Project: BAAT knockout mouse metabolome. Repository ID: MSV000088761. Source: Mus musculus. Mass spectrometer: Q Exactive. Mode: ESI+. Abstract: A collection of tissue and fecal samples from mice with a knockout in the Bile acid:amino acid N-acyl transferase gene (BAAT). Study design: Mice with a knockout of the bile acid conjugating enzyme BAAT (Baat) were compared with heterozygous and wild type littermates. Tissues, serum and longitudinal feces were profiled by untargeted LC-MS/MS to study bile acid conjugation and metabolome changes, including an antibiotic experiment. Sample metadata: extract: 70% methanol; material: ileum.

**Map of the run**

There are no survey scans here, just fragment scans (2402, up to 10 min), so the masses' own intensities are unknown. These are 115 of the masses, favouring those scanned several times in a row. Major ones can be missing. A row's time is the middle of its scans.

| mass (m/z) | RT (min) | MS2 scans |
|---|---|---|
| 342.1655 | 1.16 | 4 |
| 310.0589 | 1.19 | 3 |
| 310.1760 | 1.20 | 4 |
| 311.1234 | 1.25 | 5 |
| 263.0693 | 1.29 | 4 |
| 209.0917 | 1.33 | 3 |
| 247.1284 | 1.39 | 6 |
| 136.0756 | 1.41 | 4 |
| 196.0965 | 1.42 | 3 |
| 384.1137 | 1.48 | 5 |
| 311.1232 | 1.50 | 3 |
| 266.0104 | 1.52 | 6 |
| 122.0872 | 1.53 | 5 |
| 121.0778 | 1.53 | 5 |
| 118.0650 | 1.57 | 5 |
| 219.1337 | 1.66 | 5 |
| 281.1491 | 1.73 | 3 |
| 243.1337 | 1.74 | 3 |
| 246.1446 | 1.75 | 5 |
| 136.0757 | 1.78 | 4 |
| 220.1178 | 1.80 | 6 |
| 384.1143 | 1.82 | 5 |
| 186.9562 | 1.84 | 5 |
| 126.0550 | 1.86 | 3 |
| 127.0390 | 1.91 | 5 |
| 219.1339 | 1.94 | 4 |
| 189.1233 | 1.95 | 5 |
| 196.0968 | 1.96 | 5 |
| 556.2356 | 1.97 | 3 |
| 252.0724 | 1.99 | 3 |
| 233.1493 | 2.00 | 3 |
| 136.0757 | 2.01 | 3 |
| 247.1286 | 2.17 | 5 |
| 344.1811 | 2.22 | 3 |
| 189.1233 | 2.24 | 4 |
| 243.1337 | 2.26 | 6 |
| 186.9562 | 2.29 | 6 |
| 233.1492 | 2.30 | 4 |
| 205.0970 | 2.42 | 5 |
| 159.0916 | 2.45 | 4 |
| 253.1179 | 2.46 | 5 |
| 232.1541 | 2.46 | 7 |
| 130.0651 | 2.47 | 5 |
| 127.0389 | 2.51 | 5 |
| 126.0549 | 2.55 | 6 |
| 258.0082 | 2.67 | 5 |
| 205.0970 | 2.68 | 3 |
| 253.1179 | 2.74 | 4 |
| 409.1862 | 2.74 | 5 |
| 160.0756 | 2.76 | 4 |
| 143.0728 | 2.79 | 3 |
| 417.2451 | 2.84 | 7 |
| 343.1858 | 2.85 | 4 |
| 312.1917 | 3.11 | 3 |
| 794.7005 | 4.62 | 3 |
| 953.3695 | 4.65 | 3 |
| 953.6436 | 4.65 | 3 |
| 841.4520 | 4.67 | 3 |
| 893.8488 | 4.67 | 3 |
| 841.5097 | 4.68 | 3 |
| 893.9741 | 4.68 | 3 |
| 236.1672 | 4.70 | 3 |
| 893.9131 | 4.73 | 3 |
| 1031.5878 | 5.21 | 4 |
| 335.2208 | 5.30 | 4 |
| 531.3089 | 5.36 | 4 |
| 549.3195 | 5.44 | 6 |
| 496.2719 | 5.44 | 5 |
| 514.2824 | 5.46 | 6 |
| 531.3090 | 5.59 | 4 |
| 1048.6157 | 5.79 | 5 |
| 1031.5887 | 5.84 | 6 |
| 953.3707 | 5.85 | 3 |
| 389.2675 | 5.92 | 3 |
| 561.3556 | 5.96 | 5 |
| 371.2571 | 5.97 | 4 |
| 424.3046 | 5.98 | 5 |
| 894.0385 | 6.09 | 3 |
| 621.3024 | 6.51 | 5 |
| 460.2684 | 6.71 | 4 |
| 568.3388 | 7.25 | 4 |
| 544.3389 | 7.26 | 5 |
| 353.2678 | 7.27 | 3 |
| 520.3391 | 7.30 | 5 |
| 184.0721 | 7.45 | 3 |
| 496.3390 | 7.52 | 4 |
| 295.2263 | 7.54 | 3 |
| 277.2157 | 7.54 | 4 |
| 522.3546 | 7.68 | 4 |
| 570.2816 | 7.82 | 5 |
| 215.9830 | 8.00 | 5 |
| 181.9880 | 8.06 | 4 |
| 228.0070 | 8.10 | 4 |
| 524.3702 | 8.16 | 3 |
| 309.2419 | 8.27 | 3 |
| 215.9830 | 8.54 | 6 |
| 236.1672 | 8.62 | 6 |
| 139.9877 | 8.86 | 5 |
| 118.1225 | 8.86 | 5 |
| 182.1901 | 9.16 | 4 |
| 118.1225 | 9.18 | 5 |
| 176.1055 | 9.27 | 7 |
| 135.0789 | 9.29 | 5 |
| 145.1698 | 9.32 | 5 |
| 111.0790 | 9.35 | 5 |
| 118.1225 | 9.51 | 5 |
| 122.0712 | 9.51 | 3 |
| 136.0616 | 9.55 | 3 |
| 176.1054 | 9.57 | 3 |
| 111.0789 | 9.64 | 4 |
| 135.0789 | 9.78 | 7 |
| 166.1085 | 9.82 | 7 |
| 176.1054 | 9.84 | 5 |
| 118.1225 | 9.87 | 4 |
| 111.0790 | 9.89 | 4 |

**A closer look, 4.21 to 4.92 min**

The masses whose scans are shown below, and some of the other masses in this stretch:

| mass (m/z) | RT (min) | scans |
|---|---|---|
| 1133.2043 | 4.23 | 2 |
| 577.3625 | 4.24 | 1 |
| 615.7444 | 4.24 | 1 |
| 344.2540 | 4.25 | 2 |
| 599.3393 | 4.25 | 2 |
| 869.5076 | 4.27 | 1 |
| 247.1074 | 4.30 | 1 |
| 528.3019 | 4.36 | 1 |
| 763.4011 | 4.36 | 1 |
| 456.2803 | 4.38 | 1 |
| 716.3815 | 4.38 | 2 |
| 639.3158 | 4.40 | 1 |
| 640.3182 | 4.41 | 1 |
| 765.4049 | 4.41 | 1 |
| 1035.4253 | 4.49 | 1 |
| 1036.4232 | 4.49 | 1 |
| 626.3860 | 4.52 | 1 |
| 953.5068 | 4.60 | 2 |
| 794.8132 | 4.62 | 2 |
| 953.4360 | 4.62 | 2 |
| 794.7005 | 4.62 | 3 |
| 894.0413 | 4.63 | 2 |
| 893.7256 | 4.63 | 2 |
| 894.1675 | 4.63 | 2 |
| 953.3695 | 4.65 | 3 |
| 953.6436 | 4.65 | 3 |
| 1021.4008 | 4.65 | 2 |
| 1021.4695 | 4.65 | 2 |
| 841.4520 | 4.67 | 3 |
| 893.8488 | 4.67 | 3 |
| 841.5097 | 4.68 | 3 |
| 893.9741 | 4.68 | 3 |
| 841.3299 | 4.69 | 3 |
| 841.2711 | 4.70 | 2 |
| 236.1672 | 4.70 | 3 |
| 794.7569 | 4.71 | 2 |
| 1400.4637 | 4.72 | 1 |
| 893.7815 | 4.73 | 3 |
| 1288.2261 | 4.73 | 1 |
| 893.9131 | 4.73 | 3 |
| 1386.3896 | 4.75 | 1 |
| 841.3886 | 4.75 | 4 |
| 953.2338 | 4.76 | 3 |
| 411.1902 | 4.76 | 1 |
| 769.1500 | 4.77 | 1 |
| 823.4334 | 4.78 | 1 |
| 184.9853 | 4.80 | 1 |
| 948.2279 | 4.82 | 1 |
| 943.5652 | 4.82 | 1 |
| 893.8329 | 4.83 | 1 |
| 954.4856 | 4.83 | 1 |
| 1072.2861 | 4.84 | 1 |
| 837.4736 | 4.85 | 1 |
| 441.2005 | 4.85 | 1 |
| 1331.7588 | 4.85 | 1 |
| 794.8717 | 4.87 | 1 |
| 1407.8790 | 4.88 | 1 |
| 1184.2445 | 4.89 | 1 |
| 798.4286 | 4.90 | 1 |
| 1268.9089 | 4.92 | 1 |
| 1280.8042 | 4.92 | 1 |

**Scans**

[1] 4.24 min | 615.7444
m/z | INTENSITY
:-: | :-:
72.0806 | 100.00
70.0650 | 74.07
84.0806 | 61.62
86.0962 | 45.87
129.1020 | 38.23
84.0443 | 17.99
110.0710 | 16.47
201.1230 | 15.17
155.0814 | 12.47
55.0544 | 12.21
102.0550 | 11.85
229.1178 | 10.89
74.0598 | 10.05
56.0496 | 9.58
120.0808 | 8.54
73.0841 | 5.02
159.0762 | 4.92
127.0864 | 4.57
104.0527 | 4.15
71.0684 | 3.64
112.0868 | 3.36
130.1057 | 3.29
By mass alone: 155.0814 C7H11N2O2+, 129.1020 C6H13N2O+, 120.0808 C8H10N+, 110.0710 C5H8N3+, 102.0550 C4H8NO2+, 86.0962 C5H12N+, 84.0806 C5H10N+, 84.0443 C4H6NO+, 74.0598 C3H8NO+, 72.0806 C4H10N+, 70.0650 C4H8N+, 56.0496 C3H6N+, 55.0544 C4H7+.

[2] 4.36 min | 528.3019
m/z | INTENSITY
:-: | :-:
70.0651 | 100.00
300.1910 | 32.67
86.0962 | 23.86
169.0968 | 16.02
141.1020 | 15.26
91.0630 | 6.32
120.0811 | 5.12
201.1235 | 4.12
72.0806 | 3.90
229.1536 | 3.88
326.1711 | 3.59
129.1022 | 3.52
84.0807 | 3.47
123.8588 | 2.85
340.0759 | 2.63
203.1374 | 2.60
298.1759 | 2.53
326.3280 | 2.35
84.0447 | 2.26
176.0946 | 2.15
Likely formula C24H41N5O8 ([M+H]+, ion C24H42N5O8+). Estimated probability 0.87. Class: Polypeptides.
Assigned peaks:
  300.1910 C14H26N3O4+
  201.1235 C9H17N2O3+
  169.0968 C8H13N2O2+
  141.1020 C7H13N2O+
  120.0811 C8H10N+
  86.0962 C5H12N+
  70.0651 C4H8N+

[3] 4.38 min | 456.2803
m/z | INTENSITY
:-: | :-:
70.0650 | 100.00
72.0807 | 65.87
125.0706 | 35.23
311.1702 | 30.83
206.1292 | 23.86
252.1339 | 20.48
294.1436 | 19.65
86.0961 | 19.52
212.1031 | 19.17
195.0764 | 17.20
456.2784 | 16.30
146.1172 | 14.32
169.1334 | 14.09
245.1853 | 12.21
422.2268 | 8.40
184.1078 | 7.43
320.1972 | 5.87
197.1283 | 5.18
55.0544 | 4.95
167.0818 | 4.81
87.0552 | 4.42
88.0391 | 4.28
Tentative composition C21H38N5O6+. Estimated probability 0.54.
Assigned peaks:
  456.2784 C21H38N5O6+ (precursor)
  320.1972 C17H26N3O3+ (C4H12N2O3 lost)
  311.1702 C14H23N4O4+ (C7H15NO2 lost)
  294.1436 C14H20N3O4+ (C7H18N2O2 lost)
  252.1339 C12H18N3O3+
  245.1853 C12H25N2O3+
  212.1031 C9H14N3O3+
  206.1292 C11H16N3O+
  197.1283 C10H17N2O2+
  195.0764 C9H11N2O3+
  184.1078 C8H14N3O2+
  169.1334 C9H17N2O+
  167.0818 C8H11N2O2+
  146.1172 C7H16NO2+
  125.0706 C6H9N2O+
  88.0391 C3H6NO2+
  87.0552 C3H7N2O+
  86.0961 C5H12N+
  72.0807 C4H10N+
  70.0650 C4H8N+
  55.0544 C4H7+

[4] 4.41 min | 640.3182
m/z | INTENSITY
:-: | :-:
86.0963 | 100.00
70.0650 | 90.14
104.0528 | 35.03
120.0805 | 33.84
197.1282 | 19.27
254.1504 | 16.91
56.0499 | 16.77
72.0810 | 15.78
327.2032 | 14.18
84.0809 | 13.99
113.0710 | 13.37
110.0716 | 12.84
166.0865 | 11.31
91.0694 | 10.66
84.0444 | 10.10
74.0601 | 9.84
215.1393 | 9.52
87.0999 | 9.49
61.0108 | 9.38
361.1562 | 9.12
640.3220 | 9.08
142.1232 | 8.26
Tentative composition C29H47N6O8S+. What was isolated is the M+1 isotope of that ion. Estimated probability 0.73.

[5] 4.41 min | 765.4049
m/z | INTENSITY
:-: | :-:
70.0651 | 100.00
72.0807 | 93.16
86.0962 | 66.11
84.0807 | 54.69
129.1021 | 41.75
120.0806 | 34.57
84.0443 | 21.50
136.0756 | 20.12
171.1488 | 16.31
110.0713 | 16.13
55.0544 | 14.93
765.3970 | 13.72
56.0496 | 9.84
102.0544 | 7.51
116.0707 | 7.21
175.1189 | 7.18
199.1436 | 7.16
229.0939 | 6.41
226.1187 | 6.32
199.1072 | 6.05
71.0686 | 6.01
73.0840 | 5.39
By mass alone: 171.1488 C9H19N2O+, 136.0756 C8H10NO+, 129.1021 C6H13N2O+, 120.0806 C8H10N+, 116.0707 C5H10NO2+, 110.0713 C5H8N3+, 102.0544 C4H8NO2+, 86.0962 C5H12N+, 84.0807 C5H10N+, 84.0443 C4H6NO+, 72.0807 C4H10N+, 70.0651 C4H8N+, 56.0496 C3H6N+, 55.0544 C4H7+.

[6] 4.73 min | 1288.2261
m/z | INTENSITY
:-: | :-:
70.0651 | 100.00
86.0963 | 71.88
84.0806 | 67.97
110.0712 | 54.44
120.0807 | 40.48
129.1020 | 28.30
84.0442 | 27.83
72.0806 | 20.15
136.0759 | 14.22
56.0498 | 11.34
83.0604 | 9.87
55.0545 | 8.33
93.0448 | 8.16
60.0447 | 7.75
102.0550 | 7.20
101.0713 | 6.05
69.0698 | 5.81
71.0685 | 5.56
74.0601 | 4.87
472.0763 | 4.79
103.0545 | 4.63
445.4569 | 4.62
By mass alone: 136.0759 C8H10NO+, 129.1020 C6H13N2O+, 120.0807 C8H10N+, 110.0712 C5H8N3+, 102.0550 C4H8NO2+, 101.0713 C4H9N2O+, 93.0448 C5H5N2+, 86.0963 C5H12N+, 84.0806 C5H10N+, 84.0442 C4H6NO+, 83.0604 C4H7N2+, 72.0806 C4H10N+, 70.0651 C4H8N+, 69.0698 C5H9+, 60.0447 C2H6NO+, 56.0498 C3H6N+, 55.0545 C4H7+.

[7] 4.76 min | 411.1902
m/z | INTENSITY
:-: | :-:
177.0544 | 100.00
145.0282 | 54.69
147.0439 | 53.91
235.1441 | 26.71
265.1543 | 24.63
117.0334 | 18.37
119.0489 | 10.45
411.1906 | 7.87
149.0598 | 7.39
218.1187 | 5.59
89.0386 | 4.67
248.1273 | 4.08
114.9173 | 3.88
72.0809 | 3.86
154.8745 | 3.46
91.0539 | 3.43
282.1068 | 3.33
[M+H]+ of C23H26N2O5, probably COc1cc(C=CC(=O)NCCCCNC(=O)C=Cc2ccc(O)cc2)ccc1O. Estimated probability 0.73.
Chance of each structure for C23H26N2O5 [M+H]+:
  COc1cc(C=CC(=O)NCCCCNC(=O)C=Cc2ccc(O)cc2)ccc1O: 0.73
  Coumaroyl feruloylputrescine, COc1cc(C=CC(=O)N(CCCCN)C(=O)C=Cc2ccc(O)cc2)ccc1O: 0.04
  other: 0.23
Assigned peaks:
  411.1906 C23H27N2O5+ (precursor)
  265.1543 C14H21N2O3+ (C9H6O2 lost)
  248.1273 C14H18NO3+ from *CCCCNC(=O)C=Cc1ccc(O)c(OC)c1
  235.1441 C13H19N2O2+ from *NCCCCNC(=O)C=Cc1ccc(O)cc1
  177.0544 C10H9O3+ feruloyl acylium
  149.0598 C9H9O2+
  147.0439 C9H7O2+ coumaroyl acylium
  145.0282 C9H5O2+
  119.0489 C8H7O+ from *C=Cc1ccc(O)cc1
  117.0334 C8H5O+
  89.0386 C7H5+

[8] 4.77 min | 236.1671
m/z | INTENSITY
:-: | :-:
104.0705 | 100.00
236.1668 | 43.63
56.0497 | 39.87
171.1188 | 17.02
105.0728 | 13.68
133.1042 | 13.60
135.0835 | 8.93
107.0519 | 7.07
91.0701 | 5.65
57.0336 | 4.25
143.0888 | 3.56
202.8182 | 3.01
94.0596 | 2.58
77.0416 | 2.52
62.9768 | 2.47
Ranked ion formulas (unconfirmed): C11H26NO2S+ 0.72. If right, neutral C11H25NO2S, [M+H]+. Under C11H26NO2S+: fragment formulas: 135.0835 C6H15OS+, 133.1042 C7H17S+, 107.0519 C4H11OS+, 104.0705 C4H10NO2+, 57.0336 C3H5O+, 56.0497 C3H6N+.

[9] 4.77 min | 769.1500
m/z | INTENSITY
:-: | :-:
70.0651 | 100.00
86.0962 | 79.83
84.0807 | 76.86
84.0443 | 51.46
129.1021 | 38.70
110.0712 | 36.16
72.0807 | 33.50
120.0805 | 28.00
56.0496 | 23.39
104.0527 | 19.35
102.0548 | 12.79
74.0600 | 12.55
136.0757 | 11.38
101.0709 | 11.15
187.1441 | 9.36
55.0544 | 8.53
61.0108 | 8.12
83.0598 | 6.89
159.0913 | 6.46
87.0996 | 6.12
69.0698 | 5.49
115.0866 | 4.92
By mass alone: 159.0913 C10H11N2+, 136.0757 C8H10NO+, 129.1021 C6H13N2O+, 120.0805 C8H10N+, 110.0712 C5H8N3+, 102.0548 C4H8NO2+, 101.0709 C4H9N2O+, 86.0962 C5H12N+, 84.0807 C5H10N+, 84.0443 C4H6NO+, 83.0598 C4H7N2+, 74.0600 C3H8NO+, 72.0807 C4H10N+, 70.0651 C4H8N+, 69.0698 C5H9+, 56.0496 C3H6N+, 55.0544 C4H7+.

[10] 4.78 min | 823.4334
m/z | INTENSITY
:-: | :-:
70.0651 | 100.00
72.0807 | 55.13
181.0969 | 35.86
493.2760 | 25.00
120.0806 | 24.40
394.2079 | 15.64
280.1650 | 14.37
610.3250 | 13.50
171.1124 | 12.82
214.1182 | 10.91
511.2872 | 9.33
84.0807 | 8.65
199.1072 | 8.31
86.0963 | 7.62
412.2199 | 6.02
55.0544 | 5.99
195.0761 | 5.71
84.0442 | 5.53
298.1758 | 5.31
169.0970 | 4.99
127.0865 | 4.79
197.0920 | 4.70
Likely formula C41H58N8O10 ([M+H]+, ion C41H59N8O10+). Estimated probability 0.83.
Assigned peaks:
  511.2872 C23H39N6O7+
  298.1758 C14H24N3O4+
  280.1650 C14H22N3O3+
  214.1182 C9H16N3O3+
  199.1072 C9H15N2O3+
  197.0920 C9H13N2O3+
  195.0761 C9H11N2O3+
  181.0969 C9H13N2O2+
  171.1124 C8H15N2O2+
  169.0970 C8H13N2O2+
  127.0865 C6H11N2O+
  120.0806 C8H10N+
  86.0963 C5H12N+
  84.0807 C5H10N+
  84.0442 C4H6NO+
  72.0807 C4H10N+
  70.0651 C4H8N+
  55.0544 C4H7+

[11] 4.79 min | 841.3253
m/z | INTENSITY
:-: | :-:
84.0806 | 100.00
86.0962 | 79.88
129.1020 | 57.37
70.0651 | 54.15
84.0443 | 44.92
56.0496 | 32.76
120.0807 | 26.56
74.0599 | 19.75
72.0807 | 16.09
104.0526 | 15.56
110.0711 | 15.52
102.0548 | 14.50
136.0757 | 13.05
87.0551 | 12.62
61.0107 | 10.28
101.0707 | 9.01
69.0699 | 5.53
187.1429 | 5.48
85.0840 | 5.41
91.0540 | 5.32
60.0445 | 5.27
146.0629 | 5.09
By mass alone: 136.0757 C8H10NO+, 129.1020 C6H13N2O+, 120.0807 C8H10N+, 110.0711 C5H8N3+, 102.0548 C4H8NO2+, 101.0707 C4H9N2O+, 91.0540 C7H7+, 87.0551 C3H7N2O+, 86.0962 C5H12N+, 84.0806 C5H10N+, 84.0443 C4H6NO+, 74.0599 C3H8NO+, 72.0807 C4H10N+, 70.0651 C4H8N+, 69.0699 C5H9+, 60.0445 C2H6NO+, 56.0496 C3H6N+.

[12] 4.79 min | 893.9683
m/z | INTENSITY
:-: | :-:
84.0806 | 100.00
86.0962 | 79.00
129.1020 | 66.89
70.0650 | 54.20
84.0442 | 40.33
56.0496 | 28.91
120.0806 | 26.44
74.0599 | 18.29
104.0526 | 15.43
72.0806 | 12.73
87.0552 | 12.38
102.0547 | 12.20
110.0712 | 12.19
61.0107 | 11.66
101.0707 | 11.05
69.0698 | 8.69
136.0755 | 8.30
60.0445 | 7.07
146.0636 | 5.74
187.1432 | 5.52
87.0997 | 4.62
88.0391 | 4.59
By mass alone: 136.0755 C8H10NO+, 129.1020 C6H13N2O+, 120.0806 C8H10N+, 110.0712 C5H8N3+, 102.0547 C4H8NO2+, 101.0707 C4H9N2O+, 87.0552 C3H7N2O+, 86.0962 C5H12N+, 84.0806 C5H10N+, 84.0442 C4H6NO+, 74.0599 C3H8NO+, 72.0806 C4H10N+, 70.0650 C4H8N+, 69.0698 C5H9+, 60.0445 C2H6NO+, 56.0496 C3H6N+.

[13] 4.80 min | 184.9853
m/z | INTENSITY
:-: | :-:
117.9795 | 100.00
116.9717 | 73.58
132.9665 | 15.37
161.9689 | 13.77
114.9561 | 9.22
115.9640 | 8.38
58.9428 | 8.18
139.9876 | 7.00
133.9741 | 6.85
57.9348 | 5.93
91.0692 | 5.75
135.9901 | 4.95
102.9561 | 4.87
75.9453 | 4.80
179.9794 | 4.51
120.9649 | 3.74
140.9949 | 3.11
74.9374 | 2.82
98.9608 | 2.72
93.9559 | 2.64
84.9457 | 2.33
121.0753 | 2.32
Likely inorganic or metal-containing ion. Estimated probability 0.80.

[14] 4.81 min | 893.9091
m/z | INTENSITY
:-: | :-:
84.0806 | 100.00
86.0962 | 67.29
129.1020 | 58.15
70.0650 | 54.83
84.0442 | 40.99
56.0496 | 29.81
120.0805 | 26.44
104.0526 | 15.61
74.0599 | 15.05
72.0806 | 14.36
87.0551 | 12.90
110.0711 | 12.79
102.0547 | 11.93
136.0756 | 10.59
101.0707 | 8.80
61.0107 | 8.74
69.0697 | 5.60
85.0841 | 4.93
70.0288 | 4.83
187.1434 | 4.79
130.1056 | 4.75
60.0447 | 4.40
By mass alone: 136.0756 C8H10NO+, 129.1020 C6H13N2O+, 120.0805 C8H10N+, 110.0711 C5H8N3+, 102.0547 C4H8NO2+, 101.0707 C4H9N2O+, 87.0551 C3H7N2O+, 86.0962 C5H12N+, 84.0806 C5H10N+, 84.0442 C4H6NO+, 74.0599 C3H8NO+, 72.0806 C4H10N+, 70.0650 C4H8N+, 69.0697 C5H9+, 56.0496 C3H6N+.

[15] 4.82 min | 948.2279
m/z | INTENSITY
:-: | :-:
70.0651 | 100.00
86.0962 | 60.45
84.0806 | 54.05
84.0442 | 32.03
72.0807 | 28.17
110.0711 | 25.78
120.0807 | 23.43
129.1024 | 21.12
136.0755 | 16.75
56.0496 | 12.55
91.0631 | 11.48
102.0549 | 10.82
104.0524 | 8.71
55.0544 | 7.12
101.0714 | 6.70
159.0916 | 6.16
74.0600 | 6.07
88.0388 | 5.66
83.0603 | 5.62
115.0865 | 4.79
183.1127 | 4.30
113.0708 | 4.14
By mass alone: 159.0916 C10H11N2+, 136.0755 C8H10NO+, 129.1024 C6H13N2O+, 120.0807 C8H10N+, 110.0711 C5H8N3+, 102.0549 C4H8NO2+, 88.0388 C3H6NO2+, 86.0962 C5H12N+, 84.0806 C5H10N+, 84.0442 C4H6NO+, 83.0603 C4H7N2+, 74.0600 C3H8NO+, 72.0807 C4H10N+, 70.0651 C4H8N+, 56.0496 C3H6N+, 55.0544 C4H7+.

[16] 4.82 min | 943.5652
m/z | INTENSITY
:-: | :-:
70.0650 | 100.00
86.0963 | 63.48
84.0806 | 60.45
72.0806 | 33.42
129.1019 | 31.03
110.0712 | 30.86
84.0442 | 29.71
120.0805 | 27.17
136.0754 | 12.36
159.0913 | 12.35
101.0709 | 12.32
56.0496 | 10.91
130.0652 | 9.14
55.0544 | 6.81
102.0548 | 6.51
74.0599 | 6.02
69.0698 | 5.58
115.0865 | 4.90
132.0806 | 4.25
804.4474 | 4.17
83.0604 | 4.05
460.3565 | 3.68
By mass alone: 159.0913 C10H11N2+, 136.0754 C8H10NO+, 130.0652 C9H8N+, 129.1019 C6H13N2O+, 120.0805 C8H10N+, 110.0712 C5H8N3+, 102.0548 C4H8NO2+, 101.0709 C4H9N2O+, 86.0963 C5H12N+, 84.0806 C5H10N+, 84.0442 C4H6NO+, 74.0599 C3H8NO+, 72.0806 C4H10N+, 70.0650 C4H8N+, 69.0698 C5H9+, 56.0496 C3H6N+, 55.0544 C4H7+.

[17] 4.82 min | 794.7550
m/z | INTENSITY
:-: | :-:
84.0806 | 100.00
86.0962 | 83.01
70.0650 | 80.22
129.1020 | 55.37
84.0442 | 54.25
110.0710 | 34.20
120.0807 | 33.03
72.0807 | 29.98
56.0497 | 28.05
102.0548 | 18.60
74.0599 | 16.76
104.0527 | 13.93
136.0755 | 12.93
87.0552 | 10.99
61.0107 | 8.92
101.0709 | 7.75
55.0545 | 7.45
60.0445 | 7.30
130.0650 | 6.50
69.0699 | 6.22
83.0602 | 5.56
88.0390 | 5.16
By mass alone: 136.0755 C8H10NO+, 130.0650 C9H8N+, 129.1020 C6H13N2O+, 120.0807 C8H10N+, 110.0710 C5H8N3+, 102.0548 C4H8NO2+, 101.0709 C4H9N2O+, 88.0390 C3H6NO2+, 87.0552 C3H7N2O+, 86.0962 C5H12N+, 84.0806 C5H10N+, 84.0442 C4H6NO+, 83.0602 C4H7N2+, 74.0599 C3H8NO+, 72.0807 C4H10N+, 70.0650 C4H8N+, 69.0699 C5H9+, 60.0445 C2H6NO+, 56.0497 C3H6N+, 55.0545 C4H7+.

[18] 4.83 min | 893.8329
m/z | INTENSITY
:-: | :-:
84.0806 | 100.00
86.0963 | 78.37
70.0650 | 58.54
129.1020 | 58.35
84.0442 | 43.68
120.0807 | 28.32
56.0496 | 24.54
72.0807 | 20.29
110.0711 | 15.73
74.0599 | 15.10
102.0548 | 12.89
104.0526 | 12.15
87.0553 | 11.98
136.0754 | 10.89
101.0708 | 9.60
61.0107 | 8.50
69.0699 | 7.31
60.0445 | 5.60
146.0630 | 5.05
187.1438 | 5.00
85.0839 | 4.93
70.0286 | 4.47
By mass alone: 136.0754 C8H10NO+, 129.1020 C6H13N2O+, 120.0807 C8H10N+, 110.0711 C5H8N3+, 102.0548 C4H8NO2+, 101.0708 C4H9N2O+, 87.0553 C3H7N2O+, 86.0963 C5H12N+, 84.0806 C5H10N+, 84.0442 C4H6NO+, 74.0599 C3H8NO+, 72.0807 C4H10N+, 70.0650 C4H8N+, 69.0699 C5H9+, 60.0445 C2H6NO+, 56.0496 C3H6N+.

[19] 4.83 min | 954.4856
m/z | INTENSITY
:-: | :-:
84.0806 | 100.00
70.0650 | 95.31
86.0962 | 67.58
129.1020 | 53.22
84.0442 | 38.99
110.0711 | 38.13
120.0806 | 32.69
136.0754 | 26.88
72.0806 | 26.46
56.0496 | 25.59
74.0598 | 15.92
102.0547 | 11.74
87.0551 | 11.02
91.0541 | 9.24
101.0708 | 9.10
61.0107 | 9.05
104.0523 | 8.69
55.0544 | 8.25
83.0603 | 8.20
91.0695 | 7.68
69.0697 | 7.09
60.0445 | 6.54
By mass alone: 136.0754 C8H10NO+, 129.1020 C6H13N2O+, 120.0806 C8H10N+, 110.0711 C5H8N3+, 102.0547 C4H8NO2+, 101.0708 C4H9N2O+, 91.0541 C7H7+, 87.0551 C3H7N2O+, 86.0962 C5H12N+, 84.0806 C5H10N+, 84.0442 C4H6NO+, 83.0603 C4H7N2+, 74.0598 C3H8NO+, 72.0806 C4H10N+, 70.0650 C4H8N+, 69.0697 C5H9+, 60.0445 C2H6NO+, 56.0496 C3H6N+, 55.0544 C4H7+.

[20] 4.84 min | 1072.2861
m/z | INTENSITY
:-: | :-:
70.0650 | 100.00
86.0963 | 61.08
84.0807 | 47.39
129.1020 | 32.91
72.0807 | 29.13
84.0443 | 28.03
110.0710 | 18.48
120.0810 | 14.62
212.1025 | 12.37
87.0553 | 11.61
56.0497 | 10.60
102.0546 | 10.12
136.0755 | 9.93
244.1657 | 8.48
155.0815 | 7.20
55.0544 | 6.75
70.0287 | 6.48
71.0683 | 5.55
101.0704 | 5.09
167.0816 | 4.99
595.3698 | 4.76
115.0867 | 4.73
By mass alone: 155.0815 C7H11N2O2+, 136.0755 C8H10NO+, 129.1020 C6H13N2O+, 120.0810 C8H10N+, 110.0710 C5H8N3+, 102.0546 C4H8NO2+, 101.0704 C4H9N2O+, 87.0553 C3H7N2O+, 86.0963 C5H12N+, 84.0807 C5H10N+, 84.0443 C4H6NO+, 72.0807 C4H10N+, 70.0650 C4H8N+, 70.0287 C3H4NO+, 56.0497 C3H6N+, 55.0544 C4H7+.

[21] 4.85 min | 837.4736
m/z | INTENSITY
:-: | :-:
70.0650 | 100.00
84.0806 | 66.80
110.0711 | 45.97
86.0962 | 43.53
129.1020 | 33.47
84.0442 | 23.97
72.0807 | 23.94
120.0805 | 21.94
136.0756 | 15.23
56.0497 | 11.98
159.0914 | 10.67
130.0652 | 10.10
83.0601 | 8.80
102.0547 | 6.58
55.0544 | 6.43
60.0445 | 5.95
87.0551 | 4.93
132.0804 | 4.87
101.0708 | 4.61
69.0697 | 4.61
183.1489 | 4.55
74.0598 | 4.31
Likely formula C21H33N3O5 ([2M+Na]+, ion C42H66N6NaO10+). Another ion of the same compound would help confirm this. Estimated probability 0.72.
Assigned peaks:
  183.1489 C10H19N2O+
  159.0914 C10H11N2+
  136.0756 C8H10NO+
  132.0804 C9H10N+
  130.0652 C9H8N+
  129.1020 C6H13N2O+
  120.0805 C8H10N+
  110.0711 C5H8N3+
  102.0547 C4H8NO2+
  101.0708 C4H9N2O+
  87.0551 C3H7N2O+
  86.0962 C5H12N+
  84.0806 C5H10N+
  84.0442 C4H6NO+
  83.0601 C4H7N2+
  74.0598 C3H8NO+
  72.0807 C4H10N+
  70.0650 C4H8N+
  69.0697 C5H9+
  60.0445 C2H6NO+
  56.0497 C3H6N+
  55.0544 C4H7+

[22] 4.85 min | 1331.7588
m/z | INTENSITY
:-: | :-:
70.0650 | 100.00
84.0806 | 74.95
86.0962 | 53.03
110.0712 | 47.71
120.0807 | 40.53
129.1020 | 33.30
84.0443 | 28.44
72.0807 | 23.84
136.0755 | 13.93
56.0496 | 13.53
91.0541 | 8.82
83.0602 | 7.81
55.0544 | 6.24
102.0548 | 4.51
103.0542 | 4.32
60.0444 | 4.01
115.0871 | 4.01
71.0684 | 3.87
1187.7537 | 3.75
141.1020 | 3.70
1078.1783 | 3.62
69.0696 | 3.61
By mass alone: 136.0755 C8H10NO+, 129.1020 C6H13N2O+, 120.0807 C8H10N+, 110.0712 C5H8N3+, 91.0541 C7H7+, 86.0962 C5H12N+, 84.0806 C5H10N+, 84.0443 C4H6NO+, 83.0602 C4H7N2+, 72.0807 C4H10N+, 70.0650 C4H8N+, 56.0496 C3H6N+, 55.0544 C4H7+.

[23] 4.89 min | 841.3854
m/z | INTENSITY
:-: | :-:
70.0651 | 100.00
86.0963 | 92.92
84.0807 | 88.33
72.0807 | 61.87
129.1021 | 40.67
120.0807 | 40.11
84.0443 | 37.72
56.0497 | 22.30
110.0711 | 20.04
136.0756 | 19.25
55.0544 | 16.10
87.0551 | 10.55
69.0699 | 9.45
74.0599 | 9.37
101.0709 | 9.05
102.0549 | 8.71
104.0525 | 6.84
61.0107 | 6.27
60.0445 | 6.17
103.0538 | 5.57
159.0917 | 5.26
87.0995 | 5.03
By mass alone: 159.0917 C10H11N2+, 136.0756 C8H10NO+, 129.1021 C6H13N2O+, 120.0807 C8H10N+, 110.0711 C5H8N3+, 103.0538 C8H7+, 102.0549 C4H8NO2+, 101.0709 C4H9N2O+, 87.0551 C3H7N2O+, 86.0963 C5H12N+, 84.0807 C5H10N+, 84.0443 C4H6NO+, 74.0599 C3H8NO+, 72.0807 C4H10N+, 70.0651 C4H8N+, 69.0699 C5H9+, 60.0445 C2H6NO+, 56.0497 C3H6N+, 55.0544 C4H7+.

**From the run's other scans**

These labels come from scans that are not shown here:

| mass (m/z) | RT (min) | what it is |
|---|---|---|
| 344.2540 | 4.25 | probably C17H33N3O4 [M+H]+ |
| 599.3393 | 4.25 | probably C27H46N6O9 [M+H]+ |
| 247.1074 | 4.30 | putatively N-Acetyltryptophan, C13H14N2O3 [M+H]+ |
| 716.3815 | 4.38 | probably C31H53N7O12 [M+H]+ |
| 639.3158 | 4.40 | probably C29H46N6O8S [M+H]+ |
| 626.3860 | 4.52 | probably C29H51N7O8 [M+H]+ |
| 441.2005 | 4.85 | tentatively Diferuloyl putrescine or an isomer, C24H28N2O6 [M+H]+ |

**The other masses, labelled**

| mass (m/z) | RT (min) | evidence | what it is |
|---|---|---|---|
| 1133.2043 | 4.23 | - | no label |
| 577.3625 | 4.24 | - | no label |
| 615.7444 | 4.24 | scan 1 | no label |
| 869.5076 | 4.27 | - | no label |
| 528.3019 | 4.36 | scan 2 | probably C24H41N5O8 [M+H]+ |
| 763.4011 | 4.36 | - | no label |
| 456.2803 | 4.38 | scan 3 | tentatively C21H38N5O6+ |
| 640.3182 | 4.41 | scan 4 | perhaps an isotope peak of C29H47N6O8S+ |
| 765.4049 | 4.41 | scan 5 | no label |
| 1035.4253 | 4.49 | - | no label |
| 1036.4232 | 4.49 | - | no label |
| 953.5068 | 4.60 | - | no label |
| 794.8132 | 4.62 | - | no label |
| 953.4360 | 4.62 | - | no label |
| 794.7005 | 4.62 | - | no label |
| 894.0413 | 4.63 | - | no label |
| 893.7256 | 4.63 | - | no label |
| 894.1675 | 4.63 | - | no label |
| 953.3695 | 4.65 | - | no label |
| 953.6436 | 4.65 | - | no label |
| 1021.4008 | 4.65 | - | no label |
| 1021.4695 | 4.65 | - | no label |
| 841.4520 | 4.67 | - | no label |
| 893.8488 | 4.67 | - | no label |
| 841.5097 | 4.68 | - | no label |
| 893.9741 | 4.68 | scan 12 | no label |
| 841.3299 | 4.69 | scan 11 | no label |
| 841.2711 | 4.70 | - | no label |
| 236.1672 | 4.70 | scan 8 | no label |
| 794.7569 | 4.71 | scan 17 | no label |
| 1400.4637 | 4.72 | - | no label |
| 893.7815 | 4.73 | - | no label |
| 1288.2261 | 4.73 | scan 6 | no label |
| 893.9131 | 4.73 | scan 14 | no label |
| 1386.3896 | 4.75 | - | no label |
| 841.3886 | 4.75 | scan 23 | no label |
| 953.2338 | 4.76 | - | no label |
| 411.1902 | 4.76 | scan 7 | likely COc1cc(C=CC(=O)NCCCCNC(=O)C=Cc2ccc(O)cc2)ccc1O, C23H26N2O5 [M+H]+ |
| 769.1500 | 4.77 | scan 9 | no label |
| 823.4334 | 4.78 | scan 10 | probably C41H58N8O10 [M+H]+ |
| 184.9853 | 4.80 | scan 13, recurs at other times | probably an inorganic or metal-containing ion (perhaps background, or a peak's tail) |
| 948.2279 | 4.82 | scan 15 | no label |
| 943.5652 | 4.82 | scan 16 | no label |
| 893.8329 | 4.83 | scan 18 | no label |
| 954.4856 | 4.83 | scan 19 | no label |
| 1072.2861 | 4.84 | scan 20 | no label |
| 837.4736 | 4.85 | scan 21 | probably C21H33N3O5 [2M+Na]+ |
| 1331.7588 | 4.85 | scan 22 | no label |
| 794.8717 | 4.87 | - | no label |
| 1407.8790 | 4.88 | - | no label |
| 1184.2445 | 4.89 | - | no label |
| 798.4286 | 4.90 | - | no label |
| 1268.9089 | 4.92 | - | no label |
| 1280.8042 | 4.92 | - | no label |